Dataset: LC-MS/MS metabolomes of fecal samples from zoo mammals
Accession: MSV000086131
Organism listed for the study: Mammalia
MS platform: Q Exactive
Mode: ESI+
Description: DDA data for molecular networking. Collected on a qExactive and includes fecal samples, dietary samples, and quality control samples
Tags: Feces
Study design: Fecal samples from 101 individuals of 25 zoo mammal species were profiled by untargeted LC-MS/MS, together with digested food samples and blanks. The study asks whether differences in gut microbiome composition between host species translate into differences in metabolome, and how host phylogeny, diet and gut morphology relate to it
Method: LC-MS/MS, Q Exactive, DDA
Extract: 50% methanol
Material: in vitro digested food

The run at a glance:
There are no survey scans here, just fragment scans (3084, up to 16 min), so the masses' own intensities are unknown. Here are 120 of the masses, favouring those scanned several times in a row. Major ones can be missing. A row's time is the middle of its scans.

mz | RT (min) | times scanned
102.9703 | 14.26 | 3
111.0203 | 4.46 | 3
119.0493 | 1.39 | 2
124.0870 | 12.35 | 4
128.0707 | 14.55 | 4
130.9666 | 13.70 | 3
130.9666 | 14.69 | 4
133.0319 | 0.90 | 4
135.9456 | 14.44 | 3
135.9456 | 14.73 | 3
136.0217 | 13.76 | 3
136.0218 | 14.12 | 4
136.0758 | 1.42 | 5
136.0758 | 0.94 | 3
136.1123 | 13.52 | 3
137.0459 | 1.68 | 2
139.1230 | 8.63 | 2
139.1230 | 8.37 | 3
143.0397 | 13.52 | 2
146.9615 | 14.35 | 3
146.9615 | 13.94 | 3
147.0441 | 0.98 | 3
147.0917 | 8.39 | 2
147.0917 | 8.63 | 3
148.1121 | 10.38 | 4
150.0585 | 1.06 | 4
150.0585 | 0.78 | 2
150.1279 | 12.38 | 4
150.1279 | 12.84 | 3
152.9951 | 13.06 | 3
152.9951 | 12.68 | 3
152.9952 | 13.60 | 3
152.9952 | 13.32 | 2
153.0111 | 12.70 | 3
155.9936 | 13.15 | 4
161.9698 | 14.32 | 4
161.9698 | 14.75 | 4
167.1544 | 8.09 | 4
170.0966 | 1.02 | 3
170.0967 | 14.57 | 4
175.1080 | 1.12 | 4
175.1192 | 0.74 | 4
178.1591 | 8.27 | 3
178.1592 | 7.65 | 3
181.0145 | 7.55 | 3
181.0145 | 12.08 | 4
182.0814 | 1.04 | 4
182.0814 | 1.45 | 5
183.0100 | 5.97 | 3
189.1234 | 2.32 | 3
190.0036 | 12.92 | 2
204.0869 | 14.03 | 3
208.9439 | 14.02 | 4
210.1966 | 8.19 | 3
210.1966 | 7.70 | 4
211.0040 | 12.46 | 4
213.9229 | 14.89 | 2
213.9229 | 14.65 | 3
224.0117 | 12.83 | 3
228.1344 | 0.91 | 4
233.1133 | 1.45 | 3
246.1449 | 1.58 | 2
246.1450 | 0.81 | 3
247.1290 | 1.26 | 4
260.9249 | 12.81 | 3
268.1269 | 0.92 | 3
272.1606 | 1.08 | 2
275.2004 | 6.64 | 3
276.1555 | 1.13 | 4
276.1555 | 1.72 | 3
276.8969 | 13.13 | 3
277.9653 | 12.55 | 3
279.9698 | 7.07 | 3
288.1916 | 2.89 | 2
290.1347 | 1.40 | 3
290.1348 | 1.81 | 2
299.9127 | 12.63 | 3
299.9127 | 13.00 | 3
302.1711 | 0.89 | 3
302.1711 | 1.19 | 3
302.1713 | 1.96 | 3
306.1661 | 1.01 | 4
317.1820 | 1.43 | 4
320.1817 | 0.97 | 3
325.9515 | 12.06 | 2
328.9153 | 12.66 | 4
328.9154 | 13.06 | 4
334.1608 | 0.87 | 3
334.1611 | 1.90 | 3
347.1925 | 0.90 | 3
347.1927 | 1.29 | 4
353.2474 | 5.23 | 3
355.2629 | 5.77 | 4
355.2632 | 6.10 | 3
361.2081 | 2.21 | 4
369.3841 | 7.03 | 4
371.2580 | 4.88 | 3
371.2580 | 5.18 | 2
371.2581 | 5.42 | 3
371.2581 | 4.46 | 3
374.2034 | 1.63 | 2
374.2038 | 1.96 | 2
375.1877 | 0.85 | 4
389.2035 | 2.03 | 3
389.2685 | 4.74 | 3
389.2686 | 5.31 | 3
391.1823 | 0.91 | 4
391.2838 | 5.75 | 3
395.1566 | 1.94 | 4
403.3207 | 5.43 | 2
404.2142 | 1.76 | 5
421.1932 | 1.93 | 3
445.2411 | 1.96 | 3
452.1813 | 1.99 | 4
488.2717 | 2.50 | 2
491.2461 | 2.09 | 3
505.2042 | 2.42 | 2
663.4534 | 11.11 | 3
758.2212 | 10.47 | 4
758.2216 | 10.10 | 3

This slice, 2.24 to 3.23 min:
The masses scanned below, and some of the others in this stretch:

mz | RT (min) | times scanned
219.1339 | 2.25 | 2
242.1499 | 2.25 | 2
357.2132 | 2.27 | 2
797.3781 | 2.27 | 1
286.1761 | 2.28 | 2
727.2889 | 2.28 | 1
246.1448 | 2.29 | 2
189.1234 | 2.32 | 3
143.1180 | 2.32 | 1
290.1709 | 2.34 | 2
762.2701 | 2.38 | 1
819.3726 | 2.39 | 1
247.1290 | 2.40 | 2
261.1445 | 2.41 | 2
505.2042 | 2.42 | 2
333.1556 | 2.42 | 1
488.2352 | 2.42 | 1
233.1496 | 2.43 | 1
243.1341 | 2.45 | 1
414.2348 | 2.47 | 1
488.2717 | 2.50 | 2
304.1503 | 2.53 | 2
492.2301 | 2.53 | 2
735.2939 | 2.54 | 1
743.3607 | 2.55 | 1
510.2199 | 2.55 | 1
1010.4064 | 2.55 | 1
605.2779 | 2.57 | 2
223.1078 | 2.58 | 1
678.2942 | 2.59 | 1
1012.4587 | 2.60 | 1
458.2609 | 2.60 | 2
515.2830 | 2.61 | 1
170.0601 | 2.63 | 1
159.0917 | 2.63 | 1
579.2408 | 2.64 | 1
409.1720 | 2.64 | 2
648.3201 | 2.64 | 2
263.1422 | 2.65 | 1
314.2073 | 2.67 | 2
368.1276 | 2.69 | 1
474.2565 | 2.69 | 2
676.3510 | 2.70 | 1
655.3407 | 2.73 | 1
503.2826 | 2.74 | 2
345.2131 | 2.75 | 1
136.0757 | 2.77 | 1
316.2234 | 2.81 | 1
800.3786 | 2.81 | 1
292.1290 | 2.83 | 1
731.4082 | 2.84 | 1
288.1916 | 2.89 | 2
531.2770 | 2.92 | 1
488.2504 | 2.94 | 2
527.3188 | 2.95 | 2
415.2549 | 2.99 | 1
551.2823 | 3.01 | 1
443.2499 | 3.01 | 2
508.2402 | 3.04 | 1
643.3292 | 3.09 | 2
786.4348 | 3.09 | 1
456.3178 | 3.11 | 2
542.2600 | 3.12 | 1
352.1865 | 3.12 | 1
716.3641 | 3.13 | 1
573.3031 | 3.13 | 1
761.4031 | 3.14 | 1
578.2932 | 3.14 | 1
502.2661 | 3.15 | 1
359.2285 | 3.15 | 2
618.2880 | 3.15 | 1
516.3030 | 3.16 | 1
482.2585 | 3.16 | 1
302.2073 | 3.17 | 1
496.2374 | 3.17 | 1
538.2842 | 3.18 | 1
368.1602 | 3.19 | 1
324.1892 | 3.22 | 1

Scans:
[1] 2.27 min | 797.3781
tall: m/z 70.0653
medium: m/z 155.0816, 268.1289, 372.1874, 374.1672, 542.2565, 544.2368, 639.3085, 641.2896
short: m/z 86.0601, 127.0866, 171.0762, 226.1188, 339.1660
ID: By mass alone: 171.0762 C7H11N2O3+, 155.0816 C7H11N2O2+, 127.0866 C6H11N2O+, 86.0601 C4H8NO+, 70.0653 C4H8N+. Commonly read as 70.0653 (proline immonium), though other structures fit. No formula scored well. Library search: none.

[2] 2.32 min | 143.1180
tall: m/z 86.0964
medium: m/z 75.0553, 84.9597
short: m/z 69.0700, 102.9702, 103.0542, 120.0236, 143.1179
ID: C7H15N2O+; most likely C7H14N2O as [M+H]+. No structure assigned. (p = 0.89).
Fragment ions:
- m/z 69.0700 C5H9+ loss of C2H6N2O
- m/z 75.0553 C2H7N2O+ loss of C5H8
- m/z 86.0964 C5H12N+ loss of C2H3NO
- m/z 143.1179 C7H15N2O+ (precursor)

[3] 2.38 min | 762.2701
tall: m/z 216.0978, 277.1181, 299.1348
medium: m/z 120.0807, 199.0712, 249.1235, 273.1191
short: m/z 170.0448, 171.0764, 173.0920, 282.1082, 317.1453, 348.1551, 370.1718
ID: By mass alone: 173.0920 C7H13N2O3+, 171.0764 C7H11N2O3+, 170.0448 C7H8NO4+, 120.0807 C8H10N+. Commonly read as 120.0807 (phenylalanine immonium), though other structures fit. No formula scored well. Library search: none.

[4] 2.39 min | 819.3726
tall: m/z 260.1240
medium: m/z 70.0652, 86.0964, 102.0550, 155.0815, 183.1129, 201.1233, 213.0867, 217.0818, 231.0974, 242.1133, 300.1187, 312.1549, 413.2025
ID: By mass alone: 155.0815 C7H11N2O2+, 102.0550 C4H8NO2+, 86.0964 C5H12N+, 70.0652 C4H8N+. Commonly read as 86.0964 (leucine or isoleucine immonium), 70.0652 (proline immonium), though other structures fit. No formula scored well. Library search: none.

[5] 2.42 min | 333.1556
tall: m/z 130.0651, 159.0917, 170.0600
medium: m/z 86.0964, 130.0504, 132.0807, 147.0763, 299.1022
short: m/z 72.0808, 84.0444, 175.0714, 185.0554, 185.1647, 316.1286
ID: Tentatively tryptophylglutamine, NC(=O)CCC(NC(=O)C(N)Cc1c[nH]c2ccccc12)C(=O)O or a related isomer (C16H20N4O4, [M+H]+). (p = 0.54).
Fragment ions:
- m/z 72.0808 C4H10N+
- m/z 84.0444 C4H6NO+
- m/z 86.0964 C5H12N+
- m/z 130.0504 C5H8NO3+
- m/z 130.0651 C9H8N+
- m/z 132.0807 C9H10N+
- m/z 147.0763 C5H11N2O3+
- m/z 159.0917 C10H11N2+
- m/z 170.0600 C11H8NO+
- m/z 175.0714 C6H11N2O4+
- m/z 185.0554 C7H9N2O4+
- m/z 316.1286 C16H18N3O4+ loss of NH3

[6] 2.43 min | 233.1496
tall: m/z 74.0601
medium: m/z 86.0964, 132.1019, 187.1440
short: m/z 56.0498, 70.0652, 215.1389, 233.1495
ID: C10H21N2O4+; most likely C10H20N2O4 as [M+H]+. No structure assigned. (p = 0.99).
Fragment ions:
- m/z 56.0498 C3H6N+
- m/z 70.0652 C4H8N+
- m/z 74.0601 C3H8NO+
- m/z 86.0964 C5H12N+
- m/z 132.1019 C6H14NO2+
- m/z 187.1440 C9H19N2O2+ loss of CH2O2
- m/z 215.1389 C10H19N2O3+ loss of H2O
- m/z 233.1495 C10H21N2O4+ (precursor)

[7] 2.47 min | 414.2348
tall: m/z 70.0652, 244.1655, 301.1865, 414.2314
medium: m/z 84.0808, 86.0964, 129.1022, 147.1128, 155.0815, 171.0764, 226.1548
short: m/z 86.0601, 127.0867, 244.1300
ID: Ranked ion formulas (unconfirmed): C18H32N5O6+, score 0.88. Top candidate: [M+H]+ of C18H31N5O6. Under C18H32N5O6+: fragments: 301.1865 C13H25N4O4+, 244.1655 C11H22N3O3+, 244.1300 C10H18N3O4+, 226.1548 C11H20N3O2+, 171.0764 C7H11N2O3+, 155.0815 C7H11N2O2+, 147.1128 C6H15N2O2+, 129.1022 C6H13N2O+, 127.0867 C6H11N2O+, 86.0964 C5H12N+, 86.0601 C4H8NO+, 84.0808 C5H10N+, 70.0652 C4H8N+. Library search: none.

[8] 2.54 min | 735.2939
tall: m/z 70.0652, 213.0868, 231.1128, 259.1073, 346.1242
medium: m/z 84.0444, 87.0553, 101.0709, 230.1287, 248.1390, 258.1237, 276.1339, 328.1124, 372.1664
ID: By mass alone: 101.0709 C4H9N2O+, 87.0553 C3H7N2O+, 84.0444 C4H6NO+, 70.0652 C4H8N+. Commonly read as 84.0444 (glutamate or glutamine fragment), 70.0652 (proline immonium), though other structures fit. Ranked ion formulas (unconfirmed): C30H47N4O17+, score 0.11. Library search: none.

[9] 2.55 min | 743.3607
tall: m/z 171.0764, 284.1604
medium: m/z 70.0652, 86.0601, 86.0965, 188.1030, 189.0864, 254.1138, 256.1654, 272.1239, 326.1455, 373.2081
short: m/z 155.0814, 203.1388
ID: By mass alone: 171.0764 C7H11N2O3+, 155.0814 C7H11N2O2+, 86.0965 C5H12N+, 86.0601 C4H8NO+, 70.0652 C4H8N+. Commonly read as 86.0965 (leucine or isoleucine immonium), 70.0652 (proline immonium), though other structures fit. Ranked ion formulas (unconfirmed): C36H51N6O11+, score 0.11. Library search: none.

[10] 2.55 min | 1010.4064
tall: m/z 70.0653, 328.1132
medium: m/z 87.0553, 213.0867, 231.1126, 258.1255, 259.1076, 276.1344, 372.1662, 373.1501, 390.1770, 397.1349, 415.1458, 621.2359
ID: By mass alone: 87.0553 C3H7N2O+, 70.0653 C4H8N+. Commonly read as 70.0653 (proline immonium), though other structures fit. No formula scored well. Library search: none.

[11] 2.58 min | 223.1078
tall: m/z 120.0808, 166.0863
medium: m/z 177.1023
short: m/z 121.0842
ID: Level 2: Glycyl-L-phenylalanine | C11H14N2O3 | [M+H]+ | NCC(=O)NC(Cc1ccccc1)C(=O)O.
Fragment ions:
- m/z 120.0808 C8H10N+ phenylalanine immonium
- m/z 166.0863 C9H12NO2+ loss of C2H3NO
- m/z 177.1023 C10H13N2O+ loss of CH2O2

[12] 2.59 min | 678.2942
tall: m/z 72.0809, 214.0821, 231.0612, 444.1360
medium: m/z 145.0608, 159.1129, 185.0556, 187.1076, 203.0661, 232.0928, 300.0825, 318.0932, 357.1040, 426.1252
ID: C26H44N7O14+; most likely C26H43N7O14 as [M+H]+. No structure assigned. (p = 0.93).
Fragment ions:
- m/z 72.0809 C4H10N+
- m/z 145.0608 C5H9N2O3+
- m/z 159.1129 C7H15N2O2+
- m/z 185.0556 C7H9N2O4+
- m/z 187.1076 C8H15N2O3+
- m/z 203.0661 C7H11N2O5+
- m/z 214.0821 C8H12N3O4+
- m/z 231.0612 C8H11N2O6+
- m/z 232.0928 C8H14N3O5+
- m/z 300.0825 C11H14N3O7+
- m/z 318.0932 C11H16N3O8+
- m/z 357.1040 C13H17N4O8+

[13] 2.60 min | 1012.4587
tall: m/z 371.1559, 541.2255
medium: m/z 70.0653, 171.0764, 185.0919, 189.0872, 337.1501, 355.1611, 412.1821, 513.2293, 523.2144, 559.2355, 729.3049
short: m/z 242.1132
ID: By mass alone: 171.0764 C7H11N2O3+, 70.0653 C4H8N+. Commonly read as 70.0653 (proline immonium), though other structures fit. No formula scored well. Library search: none.

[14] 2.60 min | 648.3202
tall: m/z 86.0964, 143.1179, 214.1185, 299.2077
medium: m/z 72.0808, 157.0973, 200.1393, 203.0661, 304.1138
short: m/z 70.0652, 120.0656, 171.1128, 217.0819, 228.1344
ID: C26H46N7O12+; most likely C26H45N7O12 as [M+H]+. No structure assigned. (p = 0.96).
Fragment ions:
- m/z 70.0652 C4H8N+
- m/z 72.0808 C4H10N+
- m/z 86.0964 C5H12N+
- m/z 120.0656 C4H10NO3+
- m/z 143.1179 C7H15N2O+
- m/z 157.0973 C7H13N2O2+
- m/z 171.1128 C8H15N2O2+
- m/z 200.1393 C9H18N3O2+
- m/z 203.0661 C7H11N2O5+
- m/z 214.1185 C9H16N3O3+
- m/z 217.0819 C8H13N2O5+
- m/z 228.1344 C10H18N3O3+
- m/z 299.2077 C14H27N4O3+
- m/z 304.1138 C11H18N3O7+

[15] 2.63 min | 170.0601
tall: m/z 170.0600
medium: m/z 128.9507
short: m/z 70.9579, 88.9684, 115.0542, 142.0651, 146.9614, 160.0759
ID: Tentatively Indoleacrylic acid, O=C(O)C=Cc1c[nH]c2ccccc12 (C11H9NO2, [M+H-H2O]+).

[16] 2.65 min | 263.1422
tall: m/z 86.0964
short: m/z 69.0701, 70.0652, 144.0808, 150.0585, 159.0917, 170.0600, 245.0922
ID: [M+H]+ of C11H22N2O3S; probably Leu-met, CSCCC(NC(=O)C(N)CC(C)C)C(=O)O or a near isomer. (p = 0.73).
Candidates for C11H22N2O3S [M+H]+, with the chance of each:
- 39% Leu-met, CSCCC(NC(=O)C(N)CC(C)C)C(=O)O
- 6% H-Ile-Met-OH, CCC(C)C(N)C(=O)NC(CCSC)C(=O)O
- 55% something else
Fragment ions:
- m/z 69.0701 C5H9+
- m/z 70.0652 C4H8N+
- m/z 86.0964 C5H12N+
- m/z 144.0808 C10H10N+
- m/z 150.0585 C5H12NO2S+
- m/z 159.0917 C10H11N2+

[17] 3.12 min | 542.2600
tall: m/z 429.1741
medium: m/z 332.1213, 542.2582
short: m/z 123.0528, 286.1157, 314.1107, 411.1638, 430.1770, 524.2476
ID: C25H37N5NaO7+; most likely C25H37N5O7 as [M+Na]+. No structure assigned. (p = 1.00).
Candidates for C25H37N5O7 [M+Na]+, with the chance of each:
- 7% CCC(C)C(NC(=O)C1CCCN1C(=O)C(Cc1ccc(O)cc1)NC(=O)C(N)CCC(N)=O)C(=O)O (in silico)
- 3% CC(C)CC(NC(=O)C1CCCN1C(=O)C(Cc1ccc(O)cc1)NC(=O)C(N)CCC(N)=O)C(=O)O (in silico)
- 90% something else
Fragment ions:
- m/z 123.0528 C4H8N2NaO+
- m/z 286.1157 C13H17N3NaO3+
- m/z 314.1107 C14H17N3NaO4+
- m/z 332.1213 C14H19N3NaO5+
- m/z 411.1638 C19H24N4NaO5+
- m/z 429.1741 C19H26N4NaO6+
- m/z 524.2476 C25H35N5NaO6+ loss of H2O
- m/z 542.2582 C25H37N5NaO7+ (precursor)

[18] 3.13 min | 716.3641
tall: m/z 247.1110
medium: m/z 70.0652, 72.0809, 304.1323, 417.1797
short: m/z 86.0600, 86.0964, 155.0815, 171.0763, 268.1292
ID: C31H54N7O10S+; most likely C31H53N7O10S as [M+H]+. No structure assigned. (p = 0.95). Class: Carboxylic acids and derivatives.
Fragment ions:
- m/z 70.0652 C4H8N+
- m/z 72.0809 C4H10N+
- m/z 86.0600 C4H8NO+
- m/z 86.0964 C5H12N+
- m/z 155.0815 C7H11N2O2+
- m/z 171.0763 C7H11N2O3+
- m/z 268.1292 C12H18N3O4+

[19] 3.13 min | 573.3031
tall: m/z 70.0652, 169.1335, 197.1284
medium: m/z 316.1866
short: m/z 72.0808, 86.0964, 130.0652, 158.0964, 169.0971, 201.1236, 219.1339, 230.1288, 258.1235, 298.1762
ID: C28H41N6O7+; most likely C28H40N6O7 as [M+H]+. No structure assigned. (p = 0.99). Class: Polypeptides.
Candidates for C28H40N6O7 [M+H]+, with the chance of each:
- 15% CC(NC(=O)C(N)Cc1c[nH]c2ccccc12)C(=O)N1CCCC1C(=O)NC(C(=O)NC(C(=O)O)C(C)O)C(C)C (in silico)
- 85% something else
Fragment ions:
- m/z 70.0652 C4H8N+
- m/z 72.0808 C4H10N+
- m/z 86.0964 C5H12N+
- m/z 130.0652 C9H8N+
- m/z 158.0964 C11H12N+
- m/z 169.0971 C8H13N2O2+
- m/z 169.1335 C9H17N2O+
- m/z 197.1284 C10H17N2O2+
- m/z 201.1236 C9H17N2O3+
- m/z 219.1339 C9H19N2O4+
- m/z 230.1288 C13H16N3O+
- m/z 258.1235 C14H16N3O2+
- m/z 298.1762 C14H24N3O4+
- m/z 316.1866 C14H26N3O5+

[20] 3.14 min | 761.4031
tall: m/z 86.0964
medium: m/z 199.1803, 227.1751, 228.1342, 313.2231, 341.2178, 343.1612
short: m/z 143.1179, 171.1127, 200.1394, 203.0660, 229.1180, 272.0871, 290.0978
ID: C32H57N8O13+; most likely C32H56N8O13 as [M+H]+. No structure assigned. (p = 0.96).
Fragment ions:
- m/z 86.0964 C5H12N+
- m/z 143.1179 C7H15N2O+
- m/z 171.1127 C8H15N2O2+
- m/z 199.1803 C11H23N2O+
- m/z 200.1394 C9H18N3O2+
- m/z 203.0660 C7H11N2O5+
- m/z 227.1751 C12H23N2O2+
- m/z 228.1342 C10H18N3O3+
- m/z 229.1180 C10H17N2O4+
- m/z 272.0871 C10H14N3O6+
- m/z 290.0978 C10H16N3O7+
- m/z 313.2231 C15H29N4O3+
- m/z 343.1612 C14H23N4O6+

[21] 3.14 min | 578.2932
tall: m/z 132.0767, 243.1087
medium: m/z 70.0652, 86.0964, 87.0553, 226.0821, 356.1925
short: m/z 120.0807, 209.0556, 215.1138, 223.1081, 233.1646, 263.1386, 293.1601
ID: C26H40N7O8+; most likely C26H39N7O8 as [M+H]+. No structure assigned. (p = 0.99). Class: Polypeptides.
Candidates for C26H39N7O8 [M+H]+, with the chance of each:
- 13% CC(C)CC(NC(=O)C(CCC(N)=O)NC(=O)C(N)CC(N)=O)C(=O)NC(Cc1ccccc1)C(=O)NCC(=O)O (in silico)
- 87% something else
Fragment ions:
- m/z 70.0652 C4H8N+
- m/z 86.0964 C5H12N+
- m/z 87.0553 C3H7N2O+
- m/z 120.0807 C8H10N+
- m/z 132.0767 C4H10N3O2+
- m/z 209.0556 C9H9N2O4+
- m/z 215.1138 C8H15N4O3+
- m/z 223.1081 C11H15N2O3+
- m/z 226.0821 C9H12N3O4+
- m/z 233.1646 C14H21N2O+
- m/z 243.1087 C9H15N4O4+
- m/z 263.1386 C14H19N2O3+
- m/z 356.1925 C15H26N5O5+

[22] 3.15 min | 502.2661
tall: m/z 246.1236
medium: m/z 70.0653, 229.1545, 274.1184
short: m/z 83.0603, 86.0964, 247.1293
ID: Ion formula C25H36N5O6+; adduct and structure open. (p = 0.95).
Fragment ions:
- m/z 70.0653 C4H8N+
- m/z 83.0603 C4H7N2+
- m/z 86.0964 C5H12N+
- m/z 229.1545 C11H21N2O3+
- m/z 246.1236 C13H16N3O2+
- m/z 274.1184 C14H16N3O3+

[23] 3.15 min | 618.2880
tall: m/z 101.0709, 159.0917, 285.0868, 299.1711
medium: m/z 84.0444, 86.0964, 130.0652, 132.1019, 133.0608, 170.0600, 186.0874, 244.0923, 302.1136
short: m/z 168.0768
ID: C28H40N7O9+; most likely C28H39N7O9 as [M+H]+. No structure assigned. (p = 1.00).
Fragment ions:
- m/z 84.0444 C4H6NO+
- m/z 86.0964 C5H12N+
- m/z 101.0709 C4H9N2O+
- m/z 130.0652 C9H8N+
- m/z 132.1019 C6H14NO2+
- m/z 133.0608 C4H9N2O3+
- m/z 159.0917 C10H11N2+
- m/z 168.0768 C7H10N3O2+
- m/z 170.0600 C11H8NO+
- m/z 186.0874 C7H12N3O3+
- m/z 244.0923 C9H14N3O5+
- m/z 285.0868 C15H13N2O4+
- m/z 299.1711 C13H23N4O4+
- m/z 302.1136 C15H16N3O4+

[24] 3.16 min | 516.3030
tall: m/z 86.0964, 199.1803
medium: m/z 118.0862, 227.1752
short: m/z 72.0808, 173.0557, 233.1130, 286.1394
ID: C23H42N5O8+; most likely C23H41N5O8 as [M+H]+. No structure assigned. (p = 1.00).
Fragment ions:
- m/z 72.0808 C4H10N+
- m/z 86.0964 C5H12N+
- m/z 118.0862 C5H12NO2+
- m/z 173.0557 C6H9N2O4+
- m/z 199.1803 C11H23N2O+
- m/z 227.1752 C12H23N2O2+
- m/z 233.1130 C9H17N2O5+
- m/z 286.1394 C12H20N3O5+

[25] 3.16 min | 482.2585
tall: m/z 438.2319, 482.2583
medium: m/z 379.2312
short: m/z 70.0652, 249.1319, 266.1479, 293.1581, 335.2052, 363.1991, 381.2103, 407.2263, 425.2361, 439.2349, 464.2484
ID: C20H37N5NaO7+; most likely C20H37N5O7 as [M+Na]+. No structure assigned. (p = 0.99).
Fragment ions:
- m/z 70.0652 C4H8N+
- m/z 249.1319 C10H18N4NaO2+
- m/z 266.1479 C11H21N3NaO3+
- m/z 293.1581 C12H22N4NaO3+
- m/z 335.2052 C15H28N4NaO3+
- m/z 363.1991 C16H28N4NaO4+
- m/z 379.2312 C17H32N4NaO4+
- m/z 381.2103 C16H30N4NaO5+
- m/z 407.2263 C18H32N4NaO5+ loss of C2H5NO2
- m/z 425.2361 C18H34N4NaO6+ loss of C2H3NO
- m/z 438.2319 C18H33N5NaO6+ loss of C2H4O
- m/z 464.2484 C20H35N5NaO6+ loss of H2O
- m/z 482.2583 C20H37N5NaO7+ (precursor)

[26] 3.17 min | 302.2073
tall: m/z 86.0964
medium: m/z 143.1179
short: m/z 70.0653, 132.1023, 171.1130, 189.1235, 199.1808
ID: C14H28N3O4+; most likely C14H27N3O4 as [M+H]+. No structure assigned. (p = 0.97).
Candidates for C14H27N3O4 [M+H]+, with the chance of each:
- 13% CC(C)CC(N)C(=O)NCC(=O)NC(CC(C)C)C(=O)O
- 8% Leu-Gly-Ile, CCC(C)C(NC(=O)CNC(=O)C(N)CC(C)C)C(=O)O
- 7% Ile-Gly-Leu, CCC(C)C(N)C(=O)NCC(=O)NC(CC(C)C)C(=O)O
- 5% Ile-Gly-Ile, CCC(C)C(N)C(=O)NCC(=O)NC(C(=O)O)C(C)CC
- 67% something else
Fragment ions:
- m/z 70.0653 C4H8N+
- m/z 86.0964 C5H12N+
- m/z 132.1023 C6H14NO2+
- m/z 143.1179 C7H15N2O+
- m/z 171.1130 C8H15N2O2+
- m/z 189.1235 C8H17N2O3+
- m/z 199.1808 C11H23N2O+

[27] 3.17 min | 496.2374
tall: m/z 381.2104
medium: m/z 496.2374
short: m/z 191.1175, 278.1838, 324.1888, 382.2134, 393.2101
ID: C20H35N5NaO8+; most likely C20H35N5O8 as [M+Na]+. No structure assigned. (p = 0.99).
Fragment ions:
- m/z 191.1175 C11H15N2O+
- m/z 278.1838 C13H25N3NaO2+
- m/z 381.2104 C16H30N4NaO5+
- m/z 393.2101 C17H30N4NaO5+
- m/z 496.2374 C20H35N5NaO8+ (precursor)

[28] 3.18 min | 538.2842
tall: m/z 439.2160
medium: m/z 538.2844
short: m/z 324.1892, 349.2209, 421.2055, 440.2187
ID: Elutes with scan 24, and the two masses fit one molecule, C23H41N5O8, as [M+H]+ there and [M+Na]+ here. That would make the ion C23H41N5NaO8+.
Fragment ions:
- m/z 324.1892 C14H27N3NaO4+
- m/z 421.2055 C18H30N4NaO6+
- m/z 439.2160 C18H32N4NaO7+ loss of C5H9NO
- m/z 538.2844 C23H41N5NaO8+ (precursor)

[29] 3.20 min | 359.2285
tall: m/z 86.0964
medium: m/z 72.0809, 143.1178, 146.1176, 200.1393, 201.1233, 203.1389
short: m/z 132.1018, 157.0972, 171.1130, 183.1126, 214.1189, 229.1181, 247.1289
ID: C16H31N4O5+; most likely C16H30N4O5 as [M+H]+. No structure assigned. (p = 0.94). Class: Polypeptides.
Fragment ions:
- m/z 72.0809 C4H10N+
- m/z 86.0964 C5H12N+
- m/z 132.1018 C6H14NO2+
- m/z 143.1178 C7H15N2O+
- m/z 146.1176 C7H16NO2+
- m/z 157.0972 C7H13N2O2+
- m/z 171.1130 C8H15N2O2+
- m/z 183.1126 C9H15N2O2+
- m/z 200.1393 C9H18N3O2+
- m/z 201.1233 C9H17N2O3+
- m/z 203.1389 C9H19N2O3+
- m/z 214.1189 C9H16N3O3+
- m/z 229.1181 C10H17N2O4+
- m/z 247.1289 C10H19N2O5+

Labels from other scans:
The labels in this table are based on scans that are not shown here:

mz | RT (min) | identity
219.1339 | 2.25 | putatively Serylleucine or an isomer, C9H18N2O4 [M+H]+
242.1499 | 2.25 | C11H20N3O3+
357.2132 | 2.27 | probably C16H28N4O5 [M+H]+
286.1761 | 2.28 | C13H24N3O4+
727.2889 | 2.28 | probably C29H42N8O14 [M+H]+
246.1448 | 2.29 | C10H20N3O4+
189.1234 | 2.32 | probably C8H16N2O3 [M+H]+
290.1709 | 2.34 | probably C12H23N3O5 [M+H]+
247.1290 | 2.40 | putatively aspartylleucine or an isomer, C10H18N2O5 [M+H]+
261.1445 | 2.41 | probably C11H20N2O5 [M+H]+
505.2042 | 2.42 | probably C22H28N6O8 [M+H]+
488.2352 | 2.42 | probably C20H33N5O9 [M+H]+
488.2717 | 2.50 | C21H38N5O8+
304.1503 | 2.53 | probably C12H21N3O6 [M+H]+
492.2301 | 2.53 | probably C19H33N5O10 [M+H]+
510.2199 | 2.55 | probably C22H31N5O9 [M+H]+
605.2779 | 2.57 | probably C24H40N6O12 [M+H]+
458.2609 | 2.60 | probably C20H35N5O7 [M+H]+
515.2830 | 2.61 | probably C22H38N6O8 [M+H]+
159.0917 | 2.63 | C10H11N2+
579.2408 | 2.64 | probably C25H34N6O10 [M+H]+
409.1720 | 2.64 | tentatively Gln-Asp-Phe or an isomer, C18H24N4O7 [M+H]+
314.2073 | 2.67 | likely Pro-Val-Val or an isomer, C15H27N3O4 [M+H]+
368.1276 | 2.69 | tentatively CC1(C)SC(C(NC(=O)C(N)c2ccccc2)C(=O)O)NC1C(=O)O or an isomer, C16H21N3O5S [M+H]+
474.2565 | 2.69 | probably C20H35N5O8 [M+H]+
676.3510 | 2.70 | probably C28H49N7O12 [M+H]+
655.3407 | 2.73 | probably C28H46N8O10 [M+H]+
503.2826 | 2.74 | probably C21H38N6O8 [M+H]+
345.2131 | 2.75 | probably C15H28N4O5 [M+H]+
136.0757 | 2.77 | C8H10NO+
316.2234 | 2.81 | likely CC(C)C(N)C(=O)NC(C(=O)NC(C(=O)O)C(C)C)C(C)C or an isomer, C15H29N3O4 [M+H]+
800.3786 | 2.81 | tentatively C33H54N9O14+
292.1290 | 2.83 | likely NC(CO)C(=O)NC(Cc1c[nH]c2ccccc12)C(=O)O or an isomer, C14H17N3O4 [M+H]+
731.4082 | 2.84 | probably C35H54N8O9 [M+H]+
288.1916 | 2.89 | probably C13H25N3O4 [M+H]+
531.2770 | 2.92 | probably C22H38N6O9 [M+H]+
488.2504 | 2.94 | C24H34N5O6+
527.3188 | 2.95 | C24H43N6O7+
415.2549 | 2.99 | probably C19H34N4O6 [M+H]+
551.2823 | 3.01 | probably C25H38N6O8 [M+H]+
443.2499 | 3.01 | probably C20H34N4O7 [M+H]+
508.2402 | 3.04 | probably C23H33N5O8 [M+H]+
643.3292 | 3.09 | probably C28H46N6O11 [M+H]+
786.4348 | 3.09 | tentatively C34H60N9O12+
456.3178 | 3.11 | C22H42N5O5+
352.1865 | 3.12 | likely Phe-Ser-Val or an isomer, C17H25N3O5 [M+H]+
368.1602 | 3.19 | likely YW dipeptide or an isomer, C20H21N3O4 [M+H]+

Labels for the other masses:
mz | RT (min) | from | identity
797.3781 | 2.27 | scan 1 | unknown
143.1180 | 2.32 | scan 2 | probably C7H14N2O [M+H]+
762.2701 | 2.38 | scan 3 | unknown
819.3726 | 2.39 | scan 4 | unknown
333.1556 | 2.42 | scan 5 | tentatively tryptophylglutamine or an isomer, C16H20N4O4 [M+H]+
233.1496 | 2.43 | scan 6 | probably C10H20N2O4 [M+H]+
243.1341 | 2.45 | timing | probably [M+H-H2O]+ of the molecule that gives 261.1445 (C11H20N2O5)
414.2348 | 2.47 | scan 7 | unknown
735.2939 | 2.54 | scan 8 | unknown
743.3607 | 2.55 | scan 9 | unknown
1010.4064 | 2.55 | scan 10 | unknown
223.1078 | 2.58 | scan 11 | putatively Glycyl-L-phenylalanine, C11H14N2O3 [M+H]+
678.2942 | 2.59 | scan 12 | probably C26H43N7O14 [M+H]+
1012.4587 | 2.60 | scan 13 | unknown
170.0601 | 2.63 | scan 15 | tentatively Indoleacrylic acid, C11H9NO2 [M+H-H2O]+
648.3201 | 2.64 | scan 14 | probably C26H45N7O12 [M+H]+
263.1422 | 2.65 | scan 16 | likely Leu-met or an isomer, C11H22N2O3S [M+H]+
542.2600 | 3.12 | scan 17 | probably C25H37N5O7 [M+Na]+
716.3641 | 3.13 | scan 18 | probably C31H53N7O10S [M+H]+
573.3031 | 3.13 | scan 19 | probably C28H40N6O7 [M+H]+
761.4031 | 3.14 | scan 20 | probably C32H56N8O13 [M+H]+
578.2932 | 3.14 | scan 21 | probably C26H39N7O8 [M+H]+
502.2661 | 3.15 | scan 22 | C25H36N5O6+
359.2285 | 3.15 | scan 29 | probably C16H30N4O5 [M+H]+
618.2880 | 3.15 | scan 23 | probably C28H39N7O9 [M+H]+
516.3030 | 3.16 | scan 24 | probably C23H41N5O8 [M+H]+
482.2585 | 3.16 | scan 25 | probably C20H37N5O7 [M+Na]+
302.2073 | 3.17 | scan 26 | probably C14H27N3O4 [M+H]+
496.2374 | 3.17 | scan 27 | probably C20H35N5O8 [M+Na]+
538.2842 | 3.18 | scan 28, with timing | probably [M+Na]+ of the molecule that gives 516.3030 (C23H41N5O8)
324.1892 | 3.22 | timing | probably [M+Na]+ of the molecule that gives 302.2073 (C14H27N3O4)

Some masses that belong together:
- At 2.41 min, 2 masses probably come from one molecule, C11H20N2O5: 261.1445 [M+H]+ and 243.1341 [M+H-H2O]+.
- At 3.16 min, 2 masses probably come from one molecule, C23H41N5O8: 516.3030 [M+H]+ and 538.2842 [M+Na]+.
- At 3.17 min, 2 masses probably come from one molecule, C14H27N3O4: 302.2073 [M+H]+ and 324.1892 [M+Na]+.